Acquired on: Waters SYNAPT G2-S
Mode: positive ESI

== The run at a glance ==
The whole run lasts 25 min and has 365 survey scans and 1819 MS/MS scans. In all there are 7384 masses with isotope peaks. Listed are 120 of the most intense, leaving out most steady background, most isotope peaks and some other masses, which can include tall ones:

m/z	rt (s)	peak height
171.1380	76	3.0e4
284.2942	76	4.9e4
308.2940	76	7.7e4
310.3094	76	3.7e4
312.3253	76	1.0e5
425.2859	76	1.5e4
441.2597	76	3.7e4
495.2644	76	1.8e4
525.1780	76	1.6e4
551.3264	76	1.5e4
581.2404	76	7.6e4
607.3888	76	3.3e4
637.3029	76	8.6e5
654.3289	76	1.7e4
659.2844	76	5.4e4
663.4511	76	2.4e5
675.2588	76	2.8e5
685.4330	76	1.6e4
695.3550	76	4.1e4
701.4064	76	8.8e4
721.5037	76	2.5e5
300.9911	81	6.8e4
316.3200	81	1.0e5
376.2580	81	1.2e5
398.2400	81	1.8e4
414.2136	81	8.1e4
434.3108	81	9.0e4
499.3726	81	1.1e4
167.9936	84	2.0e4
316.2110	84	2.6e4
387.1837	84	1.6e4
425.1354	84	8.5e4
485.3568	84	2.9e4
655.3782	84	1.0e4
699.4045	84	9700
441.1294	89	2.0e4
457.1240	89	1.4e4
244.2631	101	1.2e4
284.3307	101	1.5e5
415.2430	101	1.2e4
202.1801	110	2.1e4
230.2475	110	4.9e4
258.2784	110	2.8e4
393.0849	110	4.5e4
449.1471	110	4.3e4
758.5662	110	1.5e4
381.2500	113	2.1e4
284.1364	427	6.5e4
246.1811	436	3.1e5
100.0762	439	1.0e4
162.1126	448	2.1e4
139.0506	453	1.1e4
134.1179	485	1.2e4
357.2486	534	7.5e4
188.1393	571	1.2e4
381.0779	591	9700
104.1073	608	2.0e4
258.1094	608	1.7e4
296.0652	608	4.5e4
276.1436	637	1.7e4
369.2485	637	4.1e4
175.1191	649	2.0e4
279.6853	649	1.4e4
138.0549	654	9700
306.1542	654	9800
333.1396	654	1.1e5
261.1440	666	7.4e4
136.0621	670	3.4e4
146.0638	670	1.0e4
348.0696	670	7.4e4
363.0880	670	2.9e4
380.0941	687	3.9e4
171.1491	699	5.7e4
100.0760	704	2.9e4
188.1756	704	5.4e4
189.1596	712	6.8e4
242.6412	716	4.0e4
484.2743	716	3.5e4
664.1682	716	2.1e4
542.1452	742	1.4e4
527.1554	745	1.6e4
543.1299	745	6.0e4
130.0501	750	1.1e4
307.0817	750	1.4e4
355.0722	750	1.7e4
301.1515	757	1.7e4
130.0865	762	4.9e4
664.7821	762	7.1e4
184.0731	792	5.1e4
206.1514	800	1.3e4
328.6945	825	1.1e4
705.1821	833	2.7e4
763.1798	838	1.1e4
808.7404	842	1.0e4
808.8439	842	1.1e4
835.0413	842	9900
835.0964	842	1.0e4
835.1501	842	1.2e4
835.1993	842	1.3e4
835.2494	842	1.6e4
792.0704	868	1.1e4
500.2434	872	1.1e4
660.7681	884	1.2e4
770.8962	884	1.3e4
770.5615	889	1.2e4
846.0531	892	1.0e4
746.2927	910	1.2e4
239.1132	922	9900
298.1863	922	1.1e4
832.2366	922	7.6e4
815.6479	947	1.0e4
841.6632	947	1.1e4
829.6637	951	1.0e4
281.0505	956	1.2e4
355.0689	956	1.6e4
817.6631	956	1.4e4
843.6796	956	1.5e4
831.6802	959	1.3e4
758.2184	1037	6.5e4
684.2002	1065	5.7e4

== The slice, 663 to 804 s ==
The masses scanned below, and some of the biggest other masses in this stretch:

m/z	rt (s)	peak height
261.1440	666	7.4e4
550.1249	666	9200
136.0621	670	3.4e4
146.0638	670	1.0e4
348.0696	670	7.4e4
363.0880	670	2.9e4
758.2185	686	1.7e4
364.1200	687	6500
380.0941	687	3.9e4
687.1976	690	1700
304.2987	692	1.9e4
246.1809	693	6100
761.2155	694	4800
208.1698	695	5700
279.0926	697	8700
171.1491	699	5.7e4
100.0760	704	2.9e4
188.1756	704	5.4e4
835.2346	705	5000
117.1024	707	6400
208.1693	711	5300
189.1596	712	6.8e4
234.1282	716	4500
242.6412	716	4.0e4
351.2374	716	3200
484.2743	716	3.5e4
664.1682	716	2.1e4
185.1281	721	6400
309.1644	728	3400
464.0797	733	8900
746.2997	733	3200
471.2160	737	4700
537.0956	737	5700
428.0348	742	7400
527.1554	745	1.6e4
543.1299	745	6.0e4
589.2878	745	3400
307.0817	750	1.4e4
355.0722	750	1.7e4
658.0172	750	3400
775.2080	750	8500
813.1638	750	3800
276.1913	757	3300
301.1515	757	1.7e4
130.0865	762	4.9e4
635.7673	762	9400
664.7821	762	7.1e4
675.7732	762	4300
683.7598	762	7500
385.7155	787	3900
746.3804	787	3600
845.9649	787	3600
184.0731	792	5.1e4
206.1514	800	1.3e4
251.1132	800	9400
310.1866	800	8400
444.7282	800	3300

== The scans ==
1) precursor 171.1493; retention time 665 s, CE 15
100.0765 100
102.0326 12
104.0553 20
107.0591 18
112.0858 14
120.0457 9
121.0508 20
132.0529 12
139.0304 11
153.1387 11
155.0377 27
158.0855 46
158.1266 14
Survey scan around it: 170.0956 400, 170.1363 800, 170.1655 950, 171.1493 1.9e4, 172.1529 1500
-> Precursor loses H2O to 153.1387. Small ions: 153.1387 C9H17N2+. Formula: undetermined. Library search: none.

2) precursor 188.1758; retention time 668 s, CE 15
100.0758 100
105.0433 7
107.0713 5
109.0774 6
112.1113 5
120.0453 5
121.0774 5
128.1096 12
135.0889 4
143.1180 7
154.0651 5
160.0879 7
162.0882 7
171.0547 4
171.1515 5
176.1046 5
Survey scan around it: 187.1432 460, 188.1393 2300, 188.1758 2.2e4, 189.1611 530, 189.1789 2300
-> Tentative composition C9H22N3O+.
Peak formulas, by exact mass:
100.0758: C5H10NO+
112.1113: C7H14N+
143.1180: C7H15N2O+

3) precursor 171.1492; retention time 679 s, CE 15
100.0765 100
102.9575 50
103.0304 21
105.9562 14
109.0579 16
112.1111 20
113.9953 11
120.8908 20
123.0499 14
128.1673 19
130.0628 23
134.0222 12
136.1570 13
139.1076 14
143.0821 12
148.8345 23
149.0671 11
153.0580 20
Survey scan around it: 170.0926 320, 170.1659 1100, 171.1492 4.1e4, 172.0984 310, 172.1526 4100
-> Formula: undetermined. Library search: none.

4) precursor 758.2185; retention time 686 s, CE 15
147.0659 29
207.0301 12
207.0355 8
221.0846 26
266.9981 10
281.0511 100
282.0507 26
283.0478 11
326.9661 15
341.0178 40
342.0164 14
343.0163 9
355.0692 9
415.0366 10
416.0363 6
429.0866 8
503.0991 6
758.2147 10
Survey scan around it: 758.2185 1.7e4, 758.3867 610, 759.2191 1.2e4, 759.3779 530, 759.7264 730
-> Likely siloxane background ion.

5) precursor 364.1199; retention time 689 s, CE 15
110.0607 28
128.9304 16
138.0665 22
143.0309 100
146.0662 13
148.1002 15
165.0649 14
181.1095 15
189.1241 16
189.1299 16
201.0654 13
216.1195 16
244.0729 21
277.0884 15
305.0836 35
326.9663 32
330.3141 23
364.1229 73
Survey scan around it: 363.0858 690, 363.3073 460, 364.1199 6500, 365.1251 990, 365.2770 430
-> Ion formula C12H23NNaO10+; adduct and structure open. This scan alone may not settle the call.

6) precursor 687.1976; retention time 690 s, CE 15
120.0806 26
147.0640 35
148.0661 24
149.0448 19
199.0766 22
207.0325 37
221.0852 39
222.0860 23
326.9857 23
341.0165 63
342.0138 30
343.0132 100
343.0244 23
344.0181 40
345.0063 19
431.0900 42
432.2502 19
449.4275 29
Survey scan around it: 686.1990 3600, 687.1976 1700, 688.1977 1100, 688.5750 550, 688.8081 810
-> Small ions: 149.0448 C5H9O5+, 120.0806 C8H10N+. Possible markers: 120.0806 (phenylalanine immonium). Formula: undetermined. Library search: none. The spectrum may be mixed.

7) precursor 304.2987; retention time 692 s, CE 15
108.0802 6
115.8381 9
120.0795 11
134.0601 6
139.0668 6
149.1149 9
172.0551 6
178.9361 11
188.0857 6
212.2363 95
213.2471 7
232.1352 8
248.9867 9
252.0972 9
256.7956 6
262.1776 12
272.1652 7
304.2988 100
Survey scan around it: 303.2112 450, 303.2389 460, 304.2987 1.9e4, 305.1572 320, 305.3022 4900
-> Tentative composition C21H38N+.

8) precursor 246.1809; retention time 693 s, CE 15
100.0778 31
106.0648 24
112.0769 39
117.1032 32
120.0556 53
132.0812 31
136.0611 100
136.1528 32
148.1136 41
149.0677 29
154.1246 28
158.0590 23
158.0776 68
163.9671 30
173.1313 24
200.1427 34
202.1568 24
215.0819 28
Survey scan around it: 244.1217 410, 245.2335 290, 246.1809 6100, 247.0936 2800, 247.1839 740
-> Formula: undetermined. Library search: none.

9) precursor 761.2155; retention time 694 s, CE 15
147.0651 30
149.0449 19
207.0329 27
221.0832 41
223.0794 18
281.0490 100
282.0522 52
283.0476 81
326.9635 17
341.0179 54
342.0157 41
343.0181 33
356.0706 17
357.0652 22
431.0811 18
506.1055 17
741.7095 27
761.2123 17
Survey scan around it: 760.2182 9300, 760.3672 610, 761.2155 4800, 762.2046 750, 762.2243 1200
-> Likely siloxane background ion. This scan alone may not settle the call. The spectrum may be mixed.

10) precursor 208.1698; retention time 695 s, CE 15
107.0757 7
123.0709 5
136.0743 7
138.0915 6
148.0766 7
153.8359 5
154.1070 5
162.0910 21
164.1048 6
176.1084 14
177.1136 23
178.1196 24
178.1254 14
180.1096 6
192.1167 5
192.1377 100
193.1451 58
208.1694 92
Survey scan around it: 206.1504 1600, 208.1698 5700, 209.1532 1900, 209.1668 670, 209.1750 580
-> Tentative composition C13H22NO+. This scan alone may not settle the call.

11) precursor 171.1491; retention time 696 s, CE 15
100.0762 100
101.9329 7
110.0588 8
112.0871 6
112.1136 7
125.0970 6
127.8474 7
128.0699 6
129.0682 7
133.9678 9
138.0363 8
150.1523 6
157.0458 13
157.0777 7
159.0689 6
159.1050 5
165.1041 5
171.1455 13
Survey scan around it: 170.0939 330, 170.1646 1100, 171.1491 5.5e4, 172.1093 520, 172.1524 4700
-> Small ions: 112.0871 C5H10N3+, 100.0762 C5H10NO+. Formula: undetermined. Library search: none.

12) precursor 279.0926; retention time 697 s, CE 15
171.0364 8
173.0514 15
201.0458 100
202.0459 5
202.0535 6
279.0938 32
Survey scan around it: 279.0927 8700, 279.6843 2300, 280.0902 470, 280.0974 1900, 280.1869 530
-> [M+H]+ of C18H15OP; a weak lead is Triphenylphosphine oxide, O=P(c1ccccc1)(c1ccccc1)c1ccccc1 or something close to it. Class: Benzene and substituted derivatives. This scan alone may not settle the call.
Peak formulas, by exact mass:
201.0458: C12H10OP+
279.0938: precursor

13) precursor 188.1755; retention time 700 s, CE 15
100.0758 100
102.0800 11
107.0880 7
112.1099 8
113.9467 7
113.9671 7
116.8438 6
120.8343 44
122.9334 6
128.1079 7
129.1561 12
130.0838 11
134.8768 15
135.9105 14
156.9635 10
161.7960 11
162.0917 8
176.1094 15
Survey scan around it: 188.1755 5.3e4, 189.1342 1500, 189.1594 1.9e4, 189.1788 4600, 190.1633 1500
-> Tentative composition C9H22N3O+. Much of the strong signal is not assigned to this ion.

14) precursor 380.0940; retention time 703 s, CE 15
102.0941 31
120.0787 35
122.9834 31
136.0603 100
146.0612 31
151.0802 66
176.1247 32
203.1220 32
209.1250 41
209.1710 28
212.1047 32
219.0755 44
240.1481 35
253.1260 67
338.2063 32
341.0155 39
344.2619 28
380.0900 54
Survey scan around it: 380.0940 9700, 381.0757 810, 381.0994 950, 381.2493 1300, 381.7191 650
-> Formula: undetermined. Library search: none.

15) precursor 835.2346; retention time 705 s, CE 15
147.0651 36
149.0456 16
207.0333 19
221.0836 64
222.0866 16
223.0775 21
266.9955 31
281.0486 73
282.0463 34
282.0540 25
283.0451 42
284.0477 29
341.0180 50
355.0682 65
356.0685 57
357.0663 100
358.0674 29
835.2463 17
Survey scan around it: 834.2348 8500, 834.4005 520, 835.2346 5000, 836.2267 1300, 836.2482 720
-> Small ions: 149.0456 C6H5N4O+, 147.0651 C6H11O4+. Formula: undetermined. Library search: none. The spectrum may be mixed.

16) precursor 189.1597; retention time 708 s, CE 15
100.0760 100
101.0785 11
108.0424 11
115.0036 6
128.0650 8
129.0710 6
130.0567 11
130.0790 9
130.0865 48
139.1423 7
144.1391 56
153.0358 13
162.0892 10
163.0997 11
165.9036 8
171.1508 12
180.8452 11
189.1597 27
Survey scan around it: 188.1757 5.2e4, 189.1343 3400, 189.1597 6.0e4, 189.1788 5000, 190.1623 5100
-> Precursor loses H2O to 171.1508, CH3NO to 144.1391, C3H9N to 130.0865. Small ions: 130.0865 C6H12NO2+, 100.0760 C5H10NO+. Formula: undetermined. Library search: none.

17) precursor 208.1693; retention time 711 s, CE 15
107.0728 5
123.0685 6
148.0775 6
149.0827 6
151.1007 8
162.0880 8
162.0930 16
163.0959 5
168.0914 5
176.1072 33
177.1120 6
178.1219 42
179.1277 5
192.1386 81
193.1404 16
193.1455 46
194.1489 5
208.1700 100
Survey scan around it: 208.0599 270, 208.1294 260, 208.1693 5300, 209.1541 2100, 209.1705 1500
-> Tentative composition C13H22NO+. This scan alone may not settle the call.
Peak formulas, by exact mass:
178.1219: C11H16NO+
192.1386: C12H18NO+
193.1455: C12H19NO+•
208.1700: precursor

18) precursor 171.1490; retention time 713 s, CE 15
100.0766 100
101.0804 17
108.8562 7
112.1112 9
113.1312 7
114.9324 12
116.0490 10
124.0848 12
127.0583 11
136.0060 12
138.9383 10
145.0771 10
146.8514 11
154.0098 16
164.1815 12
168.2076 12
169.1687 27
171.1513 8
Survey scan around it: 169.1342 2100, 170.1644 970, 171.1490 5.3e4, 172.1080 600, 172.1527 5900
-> Tentative composition C9H19N2O+. Much of the strong signal is not assigned to this ion.

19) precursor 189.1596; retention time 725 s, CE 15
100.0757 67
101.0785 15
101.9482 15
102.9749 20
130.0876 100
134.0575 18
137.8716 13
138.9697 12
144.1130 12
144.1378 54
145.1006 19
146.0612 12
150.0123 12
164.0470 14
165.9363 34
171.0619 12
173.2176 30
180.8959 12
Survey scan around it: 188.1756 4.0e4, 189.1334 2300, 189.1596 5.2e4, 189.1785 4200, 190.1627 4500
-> Tentative composition C9H21N2O2+. Much of the strong signal is not assigned to this ion.

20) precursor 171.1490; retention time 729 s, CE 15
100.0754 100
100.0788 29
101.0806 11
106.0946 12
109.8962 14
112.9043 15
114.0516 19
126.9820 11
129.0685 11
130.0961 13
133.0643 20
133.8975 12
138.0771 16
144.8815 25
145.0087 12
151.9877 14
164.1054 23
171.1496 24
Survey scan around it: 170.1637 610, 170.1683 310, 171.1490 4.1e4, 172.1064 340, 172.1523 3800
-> Tentative composition C9H19N2O+. Much of the strong signal is not assigned to this ion.

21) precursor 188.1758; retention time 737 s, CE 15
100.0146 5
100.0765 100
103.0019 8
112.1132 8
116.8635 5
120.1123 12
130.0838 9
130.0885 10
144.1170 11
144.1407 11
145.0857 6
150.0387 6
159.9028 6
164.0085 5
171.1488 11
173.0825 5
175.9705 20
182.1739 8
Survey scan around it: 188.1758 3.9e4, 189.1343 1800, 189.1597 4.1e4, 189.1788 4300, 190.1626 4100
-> Precursor loses NH3 to 171.1488. Small ions: 171.1488 C9H19N2O+. Formula: undetermined. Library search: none.

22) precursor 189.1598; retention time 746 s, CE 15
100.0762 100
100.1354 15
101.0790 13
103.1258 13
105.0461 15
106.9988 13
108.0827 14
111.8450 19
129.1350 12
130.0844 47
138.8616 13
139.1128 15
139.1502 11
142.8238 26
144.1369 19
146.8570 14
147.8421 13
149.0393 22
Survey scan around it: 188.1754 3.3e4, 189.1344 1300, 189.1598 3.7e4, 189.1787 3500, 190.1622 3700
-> Formula: undetermined. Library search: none.

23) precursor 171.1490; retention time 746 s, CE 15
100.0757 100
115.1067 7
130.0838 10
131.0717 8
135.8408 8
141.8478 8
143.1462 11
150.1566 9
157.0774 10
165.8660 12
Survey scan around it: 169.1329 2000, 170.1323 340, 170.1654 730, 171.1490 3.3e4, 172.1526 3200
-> Tentative composition C9H19N2O+.
Peak formulas, by exact mass:
100.0757: C5H10NO+

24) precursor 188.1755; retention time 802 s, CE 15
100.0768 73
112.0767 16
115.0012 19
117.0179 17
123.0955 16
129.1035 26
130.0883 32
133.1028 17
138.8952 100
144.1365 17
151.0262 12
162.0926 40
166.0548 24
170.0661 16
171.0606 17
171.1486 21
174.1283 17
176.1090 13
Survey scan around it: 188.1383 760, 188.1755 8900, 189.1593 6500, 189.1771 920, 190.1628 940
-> Precursor loses NH3 to 171.1486, C3H9N to 129.1035. Formula: undetermined. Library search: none.

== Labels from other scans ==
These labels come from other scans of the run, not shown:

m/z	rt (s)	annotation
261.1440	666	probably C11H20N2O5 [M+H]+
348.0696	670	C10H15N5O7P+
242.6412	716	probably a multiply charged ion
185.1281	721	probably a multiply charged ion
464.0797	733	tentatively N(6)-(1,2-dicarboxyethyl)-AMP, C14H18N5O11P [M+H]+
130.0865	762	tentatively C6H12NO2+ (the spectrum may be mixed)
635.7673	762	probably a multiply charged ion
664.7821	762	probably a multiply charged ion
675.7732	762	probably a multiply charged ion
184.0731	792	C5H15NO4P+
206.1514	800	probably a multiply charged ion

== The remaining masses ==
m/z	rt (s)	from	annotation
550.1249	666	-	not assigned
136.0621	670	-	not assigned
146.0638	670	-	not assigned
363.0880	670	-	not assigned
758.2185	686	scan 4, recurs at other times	probably a siloxane background ion (perhaps background, or a peak's tail)
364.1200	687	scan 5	probably C12H23NNaO10+
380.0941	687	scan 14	not assigned
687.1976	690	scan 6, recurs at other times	not assigned (perhaps background, or a peak's tail)
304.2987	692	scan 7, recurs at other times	tentatively C21H38N+ (perhaps background, or a peak's tail)
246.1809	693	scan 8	not assigned
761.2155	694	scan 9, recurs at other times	probably a siloxane background ion (perhaps background, or a peak's tail)
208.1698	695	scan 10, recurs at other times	tentatively C13H22NO+ (perhaps background, or a peak's tail)
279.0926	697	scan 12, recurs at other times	tentatively Triphenylphosphine oxide or an isomer, C18H15OP [M+H]+, usually a lab contaminant (perhaps background, or a peak's tail)
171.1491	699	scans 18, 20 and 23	tentatively C9H19N2O+ (the spectrum may be mixed)
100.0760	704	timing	probably an in-source fragment of the molecule that gives 188.1756 (tentatively C9H22N3O+)
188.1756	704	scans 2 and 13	tentatively C9H22N3O+
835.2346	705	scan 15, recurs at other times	not assigned (perhaps background, or a peak's tail)
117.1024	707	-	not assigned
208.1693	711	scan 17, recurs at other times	tentatively C13H22NO+ (perhaps background, or a peak's tail)
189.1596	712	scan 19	tentatively C9H21N2O2+ (the spectrum may be mixed)
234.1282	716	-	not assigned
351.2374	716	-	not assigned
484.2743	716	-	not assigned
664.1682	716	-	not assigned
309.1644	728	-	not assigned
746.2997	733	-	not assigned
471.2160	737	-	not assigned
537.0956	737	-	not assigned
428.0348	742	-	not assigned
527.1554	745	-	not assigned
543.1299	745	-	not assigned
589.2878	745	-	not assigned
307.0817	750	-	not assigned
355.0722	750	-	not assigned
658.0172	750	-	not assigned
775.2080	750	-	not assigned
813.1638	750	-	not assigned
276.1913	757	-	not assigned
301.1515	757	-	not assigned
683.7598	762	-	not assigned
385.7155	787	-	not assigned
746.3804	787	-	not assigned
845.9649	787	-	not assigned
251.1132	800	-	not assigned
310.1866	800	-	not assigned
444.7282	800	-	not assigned